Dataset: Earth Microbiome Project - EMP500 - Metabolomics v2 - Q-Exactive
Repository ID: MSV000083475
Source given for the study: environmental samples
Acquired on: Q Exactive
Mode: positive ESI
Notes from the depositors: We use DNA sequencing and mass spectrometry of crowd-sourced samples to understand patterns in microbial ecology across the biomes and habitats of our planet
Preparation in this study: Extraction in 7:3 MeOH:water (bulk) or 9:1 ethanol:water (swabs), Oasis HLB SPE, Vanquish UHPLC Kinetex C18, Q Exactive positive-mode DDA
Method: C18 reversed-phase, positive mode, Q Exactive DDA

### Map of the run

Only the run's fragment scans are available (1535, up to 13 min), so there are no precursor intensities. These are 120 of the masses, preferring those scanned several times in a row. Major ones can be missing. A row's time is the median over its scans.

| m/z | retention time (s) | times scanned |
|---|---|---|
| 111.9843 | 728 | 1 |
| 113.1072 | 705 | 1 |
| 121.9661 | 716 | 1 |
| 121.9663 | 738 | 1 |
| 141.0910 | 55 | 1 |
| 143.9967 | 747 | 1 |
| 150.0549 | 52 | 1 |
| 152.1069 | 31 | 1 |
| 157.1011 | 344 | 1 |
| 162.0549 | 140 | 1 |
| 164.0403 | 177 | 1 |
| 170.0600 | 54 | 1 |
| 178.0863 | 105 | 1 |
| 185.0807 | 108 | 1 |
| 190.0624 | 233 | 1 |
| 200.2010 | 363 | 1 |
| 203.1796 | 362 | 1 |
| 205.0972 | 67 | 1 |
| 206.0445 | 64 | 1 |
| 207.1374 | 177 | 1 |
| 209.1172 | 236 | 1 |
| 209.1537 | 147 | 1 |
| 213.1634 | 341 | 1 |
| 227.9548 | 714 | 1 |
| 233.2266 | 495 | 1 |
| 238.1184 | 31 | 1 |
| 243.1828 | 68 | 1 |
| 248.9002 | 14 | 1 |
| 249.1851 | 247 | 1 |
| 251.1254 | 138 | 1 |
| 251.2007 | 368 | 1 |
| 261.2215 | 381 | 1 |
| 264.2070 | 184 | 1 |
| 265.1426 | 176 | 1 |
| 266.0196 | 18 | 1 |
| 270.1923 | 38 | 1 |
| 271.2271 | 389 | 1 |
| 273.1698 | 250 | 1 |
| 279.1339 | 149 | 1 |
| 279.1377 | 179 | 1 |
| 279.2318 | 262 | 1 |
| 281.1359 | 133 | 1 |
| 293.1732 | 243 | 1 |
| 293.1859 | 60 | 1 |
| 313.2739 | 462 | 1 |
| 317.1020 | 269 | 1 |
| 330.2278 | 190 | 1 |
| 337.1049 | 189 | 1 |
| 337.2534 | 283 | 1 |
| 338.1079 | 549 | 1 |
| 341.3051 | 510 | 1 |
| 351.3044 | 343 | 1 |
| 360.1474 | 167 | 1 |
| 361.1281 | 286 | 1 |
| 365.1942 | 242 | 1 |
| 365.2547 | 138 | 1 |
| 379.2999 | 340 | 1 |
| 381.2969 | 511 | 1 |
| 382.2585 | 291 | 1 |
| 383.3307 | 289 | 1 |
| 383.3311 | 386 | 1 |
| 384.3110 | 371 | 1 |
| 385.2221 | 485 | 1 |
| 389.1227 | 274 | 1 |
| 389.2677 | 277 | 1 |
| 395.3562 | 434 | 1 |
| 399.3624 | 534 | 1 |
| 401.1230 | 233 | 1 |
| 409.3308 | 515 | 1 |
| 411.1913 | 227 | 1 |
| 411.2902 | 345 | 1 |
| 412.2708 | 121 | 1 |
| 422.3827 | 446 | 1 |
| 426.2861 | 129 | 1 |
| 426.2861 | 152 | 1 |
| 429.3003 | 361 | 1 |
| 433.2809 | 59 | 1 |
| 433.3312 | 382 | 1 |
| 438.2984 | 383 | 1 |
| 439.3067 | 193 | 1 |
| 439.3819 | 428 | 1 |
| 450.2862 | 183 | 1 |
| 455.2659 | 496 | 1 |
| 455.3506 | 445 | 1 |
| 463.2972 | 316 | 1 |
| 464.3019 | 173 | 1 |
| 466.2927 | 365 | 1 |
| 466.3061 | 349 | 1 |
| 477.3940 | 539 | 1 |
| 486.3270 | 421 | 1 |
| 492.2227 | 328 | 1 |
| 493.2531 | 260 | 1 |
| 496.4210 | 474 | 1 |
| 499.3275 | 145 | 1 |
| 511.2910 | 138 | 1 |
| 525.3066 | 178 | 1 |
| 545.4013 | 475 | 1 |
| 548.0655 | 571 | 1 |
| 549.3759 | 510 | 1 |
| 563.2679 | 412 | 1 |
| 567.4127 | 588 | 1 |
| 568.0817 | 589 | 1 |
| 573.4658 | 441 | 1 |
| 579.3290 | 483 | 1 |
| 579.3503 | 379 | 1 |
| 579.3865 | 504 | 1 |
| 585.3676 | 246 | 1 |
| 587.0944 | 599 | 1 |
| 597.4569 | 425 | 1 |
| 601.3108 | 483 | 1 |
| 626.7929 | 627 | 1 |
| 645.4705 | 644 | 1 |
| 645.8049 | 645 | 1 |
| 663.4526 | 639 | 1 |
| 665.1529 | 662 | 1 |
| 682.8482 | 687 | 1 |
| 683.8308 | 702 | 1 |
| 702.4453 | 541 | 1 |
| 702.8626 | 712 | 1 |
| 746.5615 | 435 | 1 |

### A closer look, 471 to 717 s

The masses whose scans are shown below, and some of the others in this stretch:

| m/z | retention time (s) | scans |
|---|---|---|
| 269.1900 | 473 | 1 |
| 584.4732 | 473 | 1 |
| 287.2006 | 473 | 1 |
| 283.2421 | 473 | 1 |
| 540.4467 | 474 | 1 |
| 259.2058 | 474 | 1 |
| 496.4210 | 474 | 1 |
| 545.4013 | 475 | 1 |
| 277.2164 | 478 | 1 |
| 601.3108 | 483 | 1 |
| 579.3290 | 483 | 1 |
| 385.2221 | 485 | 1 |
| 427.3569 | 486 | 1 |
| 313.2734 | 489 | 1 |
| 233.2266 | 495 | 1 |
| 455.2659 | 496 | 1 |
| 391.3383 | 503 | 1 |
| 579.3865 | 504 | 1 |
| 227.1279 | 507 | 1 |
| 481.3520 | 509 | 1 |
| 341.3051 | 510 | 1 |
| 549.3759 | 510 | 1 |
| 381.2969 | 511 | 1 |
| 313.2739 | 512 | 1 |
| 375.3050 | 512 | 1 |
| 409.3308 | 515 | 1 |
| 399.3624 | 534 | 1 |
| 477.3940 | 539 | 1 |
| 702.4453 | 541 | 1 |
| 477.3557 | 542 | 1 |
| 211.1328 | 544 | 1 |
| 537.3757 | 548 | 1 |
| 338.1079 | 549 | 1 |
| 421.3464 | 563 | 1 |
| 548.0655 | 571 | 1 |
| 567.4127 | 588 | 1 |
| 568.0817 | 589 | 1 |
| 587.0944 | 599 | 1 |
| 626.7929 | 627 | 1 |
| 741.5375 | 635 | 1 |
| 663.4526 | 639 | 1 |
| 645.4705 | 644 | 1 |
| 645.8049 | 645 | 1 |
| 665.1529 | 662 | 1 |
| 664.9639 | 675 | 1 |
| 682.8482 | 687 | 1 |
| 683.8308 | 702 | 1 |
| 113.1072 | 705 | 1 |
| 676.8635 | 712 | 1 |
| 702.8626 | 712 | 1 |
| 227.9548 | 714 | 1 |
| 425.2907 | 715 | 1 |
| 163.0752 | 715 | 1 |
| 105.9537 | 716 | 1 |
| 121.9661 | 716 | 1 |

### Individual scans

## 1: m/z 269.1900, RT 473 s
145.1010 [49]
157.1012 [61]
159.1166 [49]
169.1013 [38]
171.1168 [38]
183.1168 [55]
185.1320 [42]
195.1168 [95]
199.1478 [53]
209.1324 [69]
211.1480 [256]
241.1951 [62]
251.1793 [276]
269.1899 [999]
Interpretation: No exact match. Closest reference: Dehydroepiandrosterone, CC12CCC3C(CC=C4CC(O)CCC43C)C1CCC2=O ([M+H-H2O]+ 271.2056), shifted by -2.0157 (-H2). That gives C19H25O+. Treat the relationship as a lead only.
Peaks:
  145.1010 = C11H13+
  157.1012 = C12H13+
  159.1166 = C12H15+
  169.1013 = C13H13+
  171.1168 = C13H15+ loss of C6H10O
  183.1168 = C14H15+ loss of C5H10O
  185.1320 = C14H17+ loss of C5H8O
  195.1168 = C15H15+ loss of C4H10O
  199.1478 = C15H19+ loss of C4H6O
  209.1324 = C16H17+ loss of C3H8O
  211.1480 = C16H19+ loss of C3H6O
  241.1951 = C18H25+ loss of CO
  251.1793 = C19H23+ loss of H2O
  269.1899 = C19H25O+ precursor

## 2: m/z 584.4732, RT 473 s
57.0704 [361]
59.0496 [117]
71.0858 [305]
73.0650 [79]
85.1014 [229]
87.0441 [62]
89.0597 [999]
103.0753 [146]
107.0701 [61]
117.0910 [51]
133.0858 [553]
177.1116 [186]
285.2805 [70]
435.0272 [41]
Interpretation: Likely formula C30H62O9 ([M+NH4]+, ion C30H66NO9+). Estimated probability 0.96.
Peaks:
  57.0704 = C4H9+
  59.0496 = C3H7O+
  71.0858 = C5H11+
  73.0650 = C4H9O+
  85.1014 = C6H13+
  87.0441 = C4H7O2+
  89.0597 = C4H9O2+
  103.0753 = C5H11O2+
  107.0701 = C4H11O3+
  117.0910 = C6H13O2+
  133.0858 = C6H13O3+
  177.1116 = C8H17O4+
Chance of each structure for C30H62O9 [M+NH4]+:
  0.50 CCCCCCCCCCCCCCOCCOCCOCCOCCOCCOCCOCCOCCO
  0.50 other

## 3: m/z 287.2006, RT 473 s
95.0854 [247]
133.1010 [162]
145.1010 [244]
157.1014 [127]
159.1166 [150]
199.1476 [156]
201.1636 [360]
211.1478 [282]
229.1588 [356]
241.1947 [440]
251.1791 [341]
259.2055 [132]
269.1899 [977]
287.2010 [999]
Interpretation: Composition C19H27O2+; not identified further. Estimated probability 1.00.
Peaks:
  95.0854 = C7H11+
  133.1010 = C10H13+
  145.1010 = C11H13+
  157.1014 = C12H13+
  159.1166 = C12H15+
  199.1476 = C15H19+ loss of C4H8O2
  201.1636 = C15H21+ loss of C4H6O2
  211.1478 = C16H19+ loss of C3H8O2
  229.1588 = C16H21O+ loss of C3H6O
  241.1947 = C18H25+ loss of CH2O2
  251.1791 = C19H23+ loss of 2 H2O
  259.2055 = C18H27O+ loss of CO
  269.1899 = C19H25O+ loss of H2O
  287.2010 = C19H27O2+ precursor

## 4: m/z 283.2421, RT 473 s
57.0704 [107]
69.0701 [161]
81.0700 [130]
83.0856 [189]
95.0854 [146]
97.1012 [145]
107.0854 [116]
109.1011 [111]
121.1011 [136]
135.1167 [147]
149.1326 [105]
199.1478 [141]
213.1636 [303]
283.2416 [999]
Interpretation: Tentative composition C21H31+. Estimated probability 0.71.
Peaks:
  57.0704 = C4H9+
  69.0701 = C5H9+
  81.0700 = C6H9+
  83.0856 = C6H11+
  95.0854 = C7H11+
  97.1012 = C7H13+
  107.0854 = C8H11+
  109.1011 = C8H13+
  121.1011 = C9H13+
  135.1167 = C10H15+
  149.1326 = C11H17+
  199.1478 = C15H19+ loss of C6H12
  213.1636 = C16H21+ loss of C5H10
  283.2416 = C21H31+ precursor

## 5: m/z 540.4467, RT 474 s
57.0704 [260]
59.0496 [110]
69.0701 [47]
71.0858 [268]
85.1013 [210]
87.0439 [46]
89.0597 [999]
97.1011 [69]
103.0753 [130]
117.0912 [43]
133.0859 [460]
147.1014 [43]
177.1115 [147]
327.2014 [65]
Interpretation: Likely formula C28H58O8 ([M+NH4]+, ion C28H62NO8+). Estimated probability 0.98. Likely class: Organooxygen compounds.
Peaks:
  57.0704 = C4H9+
  59.0496 = C3H7O+
  69.0701 = C5H9+
  71.0858 = C5H11+
  85.1013 = C6H13+
  87.0439 = C4H7O2+
  97.1011 = C7H13+
  103.0753 = C5H11O2+
  117.0912 = C6H13O2+
  147.1014 = C7H15O3+
  327.2014 = C14H31O8+
Chance of each structure for C28H58O8 [M+NH4]+:
  0.48 CCCCCCCCCCCCCCOCCOCCOCCOCCOCCOCCOCCO
  0.52 other

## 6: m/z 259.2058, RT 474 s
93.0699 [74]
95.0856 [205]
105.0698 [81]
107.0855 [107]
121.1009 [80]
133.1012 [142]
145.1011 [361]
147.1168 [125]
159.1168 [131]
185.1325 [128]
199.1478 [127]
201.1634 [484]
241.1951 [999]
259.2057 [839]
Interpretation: Composition C18H27O+; not identified further. Estimated probability 1.00.
Peaks:
  93.0699 = C7H9+
  95.0856 = C7H11+
  105.0698 = C8H9+
  107.0855 = C8H11+
  121.1009 = C9H13+
  133.1012 = C10H13+
  145.1011 = C11H13+
  147.1168 = C11H15+
  159.1168 = C12H15+
  185.1325 = C14H17+ loss of C4H10O
  199.1478 = C15H19+ loss of C3H8O
  201.1634 = C15H21+ loss of C3H6O
  241.1951 = C18H25+ loss of H2O
  259.2057 = C18H27O+ precursor

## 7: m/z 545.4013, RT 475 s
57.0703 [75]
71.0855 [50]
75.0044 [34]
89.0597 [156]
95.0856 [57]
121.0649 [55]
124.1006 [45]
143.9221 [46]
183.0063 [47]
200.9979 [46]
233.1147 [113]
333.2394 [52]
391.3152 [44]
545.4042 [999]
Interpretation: Comes out with scan 5, and the two masses fit one molecule, C28H58O8, as [M+NH4]+ there and [M+Na]+ here. Tentatively CCCCCCCCCCCCCCOCCOCCOCCOCCOCCOCCOCCO or a related isomer (C28H58O8, [M+Na]+). This ion alone may not settle the call. Estimated probability 0.52.
Peaks:
  57.0703 = C4H9+
  71.0855 = C5H11+
  95.0856 = C7H11+
  121.0649 = C8H9O+
  545.4042 = C28H58NaO8+ precursor

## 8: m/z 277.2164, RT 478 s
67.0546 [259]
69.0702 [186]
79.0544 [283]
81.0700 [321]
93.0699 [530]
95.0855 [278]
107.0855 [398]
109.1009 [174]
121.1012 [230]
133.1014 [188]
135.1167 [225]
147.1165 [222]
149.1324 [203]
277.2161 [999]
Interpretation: Composition C18H29O2+; not identified further. Estimated probability 1.00.
Peaks:
  67.0546 = C5H7+
  69.0702 = C5H9+
  79.0544 = C6H7+
  81.0700 = C6H9+
  93.0699 = C7H9+
  95.0855 = C7H11+
  107.0855 = C8H11+
  109.1009 = C8H13+
  121.1012 = C9H13+
  133.1014 = C10H13+
  135.1167 = C10H15+
  147.1165 = C11H15+
  149.1324 = C11H17+
  277.2161 = C18H29O2+ precursor

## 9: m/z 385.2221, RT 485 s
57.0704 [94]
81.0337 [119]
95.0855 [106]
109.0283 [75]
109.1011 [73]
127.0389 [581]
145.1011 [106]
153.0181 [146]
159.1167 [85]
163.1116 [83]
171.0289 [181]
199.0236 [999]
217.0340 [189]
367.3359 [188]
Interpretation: Likely formula C20H32O7 ([M+H]+, ion C20H33O7+). Estimated probability 0.86.
Peaks:
  57.0704 = C4H9+
  81.0337 = C5H5O+
  95.0855 = C7H11+
  109.0283 = C6H5O2+
  109.1011 = C8H13+
  127.0389 = C6H7O3+
  145.1011 = C11H13+
  153.0181 = C7H5O4+
  159.1167 = C12H15+
  163.1116 = C11H15O+
  171.0289 = C7H7O5+
  199.0236 = C8H7O6+
  217.0340 = C8H9O7+

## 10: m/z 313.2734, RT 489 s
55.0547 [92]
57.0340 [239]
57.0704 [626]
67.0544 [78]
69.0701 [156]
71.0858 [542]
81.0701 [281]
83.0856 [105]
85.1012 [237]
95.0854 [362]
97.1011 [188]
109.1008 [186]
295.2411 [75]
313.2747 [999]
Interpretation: Composition C19H37O3+; not identified further. Estimated probability 1.00. Likely class: Glycerolipids.
Peaks:
  55.0547 = C4H7+
  57.0340 = C3H5O+
  57.0704 = C4H9+
  67.0544 = C5H7+
  69.0701 = C5H9+
  71.0858 = C5H11+
  81.0701 = C6H9+
  83.0856 = C6H11+
  85.1012 = C6H13+
  95.0854 = C7H11+
  97.1011 = C7H13+
  109.1008 = C8H13+
  313.2747 = C19H37O3+ precursor

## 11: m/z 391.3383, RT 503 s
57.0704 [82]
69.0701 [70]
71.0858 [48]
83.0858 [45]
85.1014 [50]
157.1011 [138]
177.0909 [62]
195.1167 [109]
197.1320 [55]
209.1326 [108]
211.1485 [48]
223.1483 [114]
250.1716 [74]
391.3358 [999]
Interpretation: Low-mass fragments fit 157.1011 C12H13+, 85.1014 C6H13+, 83.0858 C6H11+, 71.0858 C5H11+, 69.0701 C5H9+, 57.0704 C4H9+. Formula: undetermined. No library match.

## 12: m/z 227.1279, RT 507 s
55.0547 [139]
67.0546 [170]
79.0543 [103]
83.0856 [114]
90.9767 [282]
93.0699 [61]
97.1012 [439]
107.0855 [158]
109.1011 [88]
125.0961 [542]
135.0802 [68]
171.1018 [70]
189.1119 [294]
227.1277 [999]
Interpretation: Composition C12H19O4+; not identified further. Estimated probability 0.99.
Peaks:
  55.0547 = C4H7+
  67.0546 = C5H7+
  79.0543 = C6H7+
  83.0856 = C6H11+
  93.0699 = C7H9+
  97.1012 = C7H13+
  107.0855 = C8H11+
  109.1011 = C8H13+
  125.0961 = C8H13O+
  135.0802 = C9H11O+ loss of C3H8O3
  171.1018 = C9H15O3+ loss of C3H4O
  189.1119 = C9H17O4+ loss of C3H2
  227.1277 = C12H19O4+ precursor

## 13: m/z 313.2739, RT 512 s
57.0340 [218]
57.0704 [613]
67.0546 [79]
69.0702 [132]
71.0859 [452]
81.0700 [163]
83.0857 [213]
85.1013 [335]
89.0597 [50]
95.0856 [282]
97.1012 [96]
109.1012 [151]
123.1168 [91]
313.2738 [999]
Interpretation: Composition C19H37O3+; not identified further. Estimated probability 1.00. Likely class: Glycerolipids.
Peaks:
  57.0340 = C3H5O+
  57.0704 = C4H9+
  67.0546 = C5H7+
  69.0702 = C5H9+
  71.0859 = C5H11+
  81.0700 = C6H9+
  83.0857 = C6H11+
  85.1013 = C6H13+
  95.0856 = C7H11+
  97.1012 = C7H13+
  109.1012 = C8H13+
  123.1168 = C9H15+
  313.2738 = C19H37O3+ precursor

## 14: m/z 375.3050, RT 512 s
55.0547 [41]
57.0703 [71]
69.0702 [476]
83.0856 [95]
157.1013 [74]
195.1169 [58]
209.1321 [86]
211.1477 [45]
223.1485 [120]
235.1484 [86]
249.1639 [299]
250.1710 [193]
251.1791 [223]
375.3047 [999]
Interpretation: Composition C28H39+; not identified further. Estimated probability 1.00.
Peaks:
  55.0547 = C4H7+
  57.0703 = C4H9+
  69.0702 = C5H9+
  83.0856 = C6H11+
  157.1013 = C12H13+
  195.1169 = C15H15+
  209.1321 = C16H17+
  211.1477 = C16H19+
  223.1485 = C17H19+
  235.1484 = C18H19+
  249.1639 = C19H21+
  250.1710 = C19H22+•
  251.1791 = C19H23+
  375.3047 = C28H39+ precursor

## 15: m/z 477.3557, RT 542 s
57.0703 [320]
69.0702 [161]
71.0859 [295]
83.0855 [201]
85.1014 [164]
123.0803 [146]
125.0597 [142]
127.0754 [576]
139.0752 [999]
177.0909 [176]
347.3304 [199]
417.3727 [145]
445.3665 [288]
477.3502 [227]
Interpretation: Low-mass fragments fit 127.0754 C7H11O2+, 125.0597 C7H9O2+, 123.0803 C8H11O+, 85.1014 C6H13+, 83.0855 C6H11+, 71.0859 C5H11+, 69.0702 C5H9+, 57.0703 C4H9+. Ranked ion formulas (unconfirmed): C29H49O5+, score 0.49. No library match.

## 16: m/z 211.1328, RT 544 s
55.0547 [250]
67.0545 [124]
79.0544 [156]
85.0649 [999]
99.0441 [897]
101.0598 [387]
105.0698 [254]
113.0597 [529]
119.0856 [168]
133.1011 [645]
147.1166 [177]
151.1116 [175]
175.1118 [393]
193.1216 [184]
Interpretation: Composition C12H19O3+; not identified further. Estimated probability 1.00.
Peaks:
  55.0547 = C4H7+
  67.0545 = C5H7+
  79.0544 = C6H7+
  85.0649 = C5H9O+
  99.0441 = C5H7O2+
  101.0598 = C5H9O2+
  105.0698 = C8H9+
  113.0597 = C6H9O2+ loss of C6H10O
  119.0856 = C9H11+ loss of C3H8O3
  133.1011 = C10H13+ loss of C2H6O3
  147.1166 = C11H15+ loss of CH2O2 + H2O
  151.1116 = C10H15O+ loss of C2H4O2
  175.1118 = C12H15O+ loss of 2 H2O
  193.1216 = C12H17O2+ loss of H2O

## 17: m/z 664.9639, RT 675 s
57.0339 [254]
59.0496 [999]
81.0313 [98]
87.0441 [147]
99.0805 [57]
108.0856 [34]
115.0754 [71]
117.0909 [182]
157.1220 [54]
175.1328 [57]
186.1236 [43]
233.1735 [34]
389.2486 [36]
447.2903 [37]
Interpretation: Low-mass fragments fit 157.1220 C9H17O2+, 117.0909 C6H13O2+, 115.0754 C6H11O2+, 99.0805 C6H11O+, 87.0441 C4H7O2+, 59.0496 C3H7O+, 57.0339 C3H5O+. Formula: undetermined. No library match.

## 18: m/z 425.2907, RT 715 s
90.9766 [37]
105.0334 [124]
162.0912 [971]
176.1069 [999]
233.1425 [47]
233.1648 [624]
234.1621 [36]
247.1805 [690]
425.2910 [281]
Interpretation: Likely formula C25H36N4O2 ([M+H]+, ion C25H37N4O2+). Estimated probability 0.98.
Peaks:
  105.0334 = C7H5O+
  162.0912 = C10H12NO+
  176.1069 = C11H14NO+
  233.1648 = C14H21N2O+
  247.1805 = C15H23N2O+
  425.2910 = C25H37N4O2+ precursor
Chance of each structure for C25H36N4O2 [M+H]+:
  0.13 O=C(Cc1ccccc1)NCCCNCCCCNCCCNC(=O)c1ccccc1 (in silico)
  0.87 other

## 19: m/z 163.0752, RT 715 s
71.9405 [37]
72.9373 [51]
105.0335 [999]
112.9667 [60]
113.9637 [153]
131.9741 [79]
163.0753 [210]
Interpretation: Composition C10H11O2+; not identified further. Estimated probability 0.92.
Peaks:
  105.0335 = C7H5O+ loss of C3H6O
  163.0753 = C10H11O2+ precursor

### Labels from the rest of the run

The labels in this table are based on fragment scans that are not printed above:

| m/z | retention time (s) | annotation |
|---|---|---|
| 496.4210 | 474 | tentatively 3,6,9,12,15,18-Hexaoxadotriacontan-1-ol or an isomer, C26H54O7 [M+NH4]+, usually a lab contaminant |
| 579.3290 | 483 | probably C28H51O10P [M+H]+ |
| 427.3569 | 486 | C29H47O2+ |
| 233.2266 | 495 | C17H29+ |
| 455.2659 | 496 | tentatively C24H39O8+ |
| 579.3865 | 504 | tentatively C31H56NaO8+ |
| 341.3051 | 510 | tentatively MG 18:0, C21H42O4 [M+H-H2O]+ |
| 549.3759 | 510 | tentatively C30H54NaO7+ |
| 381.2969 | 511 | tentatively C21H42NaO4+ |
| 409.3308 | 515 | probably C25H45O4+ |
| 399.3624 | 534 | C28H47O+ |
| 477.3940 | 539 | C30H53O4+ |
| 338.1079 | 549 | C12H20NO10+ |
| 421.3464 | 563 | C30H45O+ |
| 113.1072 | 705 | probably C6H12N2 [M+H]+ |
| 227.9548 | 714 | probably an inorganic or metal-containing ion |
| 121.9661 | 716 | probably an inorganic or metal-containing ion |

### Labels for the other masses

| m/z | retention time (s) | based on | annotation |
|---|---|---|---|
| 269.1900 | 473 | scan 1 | C19H25O+ |
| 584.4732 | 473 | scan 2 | probably C30H62O9 [M+NH4]+ |
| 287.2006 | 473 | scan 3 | C19H27O2+ |
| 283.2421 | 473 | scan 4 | tentatively C21H31+ |
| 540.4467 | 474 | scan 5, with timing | probably [M+NH4]+ of the molecule that gives 545.4013 (tentatively CCCCCCCCCCCCCCOCCOCCOCCOCCOCCOCCOCCO or an isomer), usually a lab contaminant |
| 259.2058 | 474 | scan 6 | C18H27O+ |
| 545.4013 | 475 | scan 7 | tentatively CCCCCCCCCCCCCCOCCOCCOCCOCCOCCOCCOCCO or an isomer, C28H58O8 [M+Na]+, usually a lab contaminant |
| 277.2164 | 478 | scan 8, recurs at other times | C18H29O2+ (perhaps background, or a peak's tail) |
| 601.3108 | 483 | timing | probably [M+Na]+ of the molecule that gives 579.3290 (C28H51O10P) |
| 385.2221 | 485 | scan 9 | probably C20H32O7 [M+H]+ |
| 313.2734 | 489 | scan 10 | C19H37O3+ |
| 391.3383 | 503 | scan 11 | unlabelled |
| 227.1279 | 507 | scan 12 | C12H19O4+ |
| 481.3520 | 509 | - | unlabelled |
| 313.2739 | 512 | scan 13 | C19H37O3+ |
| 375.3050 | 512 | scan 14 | C28H39+ |
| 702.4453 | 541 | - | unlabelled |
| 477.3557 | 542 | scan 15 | unlabelled |
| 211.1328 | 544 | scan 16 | C12H19O3+ |
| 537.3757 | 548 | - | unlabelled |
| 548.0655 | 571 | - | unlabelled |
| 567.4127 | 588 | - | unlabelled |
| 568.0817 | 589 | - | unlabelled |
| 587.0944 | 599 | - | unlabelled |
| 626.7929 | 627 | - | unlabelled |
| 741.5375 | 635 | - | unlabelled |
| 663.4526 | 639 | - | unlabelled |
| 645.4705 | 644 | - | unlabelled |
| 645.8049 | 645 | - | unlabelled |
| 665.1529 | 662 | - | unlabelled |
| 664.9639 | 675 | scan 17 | unlabelled |
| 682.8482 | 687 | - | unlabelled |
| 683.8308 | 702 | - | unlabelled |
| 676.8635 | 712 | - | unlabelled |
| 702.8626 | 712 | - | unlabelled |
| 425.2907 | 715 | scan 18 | probably C25H36N4O2 [M+H]+ |
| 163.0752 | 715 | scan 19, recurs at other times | C10H11O2+ (perhaps background, or a peak's tail) |
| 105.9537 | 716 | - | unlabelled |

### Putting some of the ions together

- At 475 s, 2 masses probably come from one molecule, tentatively CCCCCCCCCCCCCCOCCOCCOCCOCCOCCOCCOCCO or an isomer (C28H58O8), usually a lab contaminant: 545.4013 [M+Na]+ and 540.4467 [M+NH4]+.
- At 483 s, 2 masses probably come from one molecule, C28H51O10P: 579.3290 [M+H]+ and 601.3108 [M+Na]+.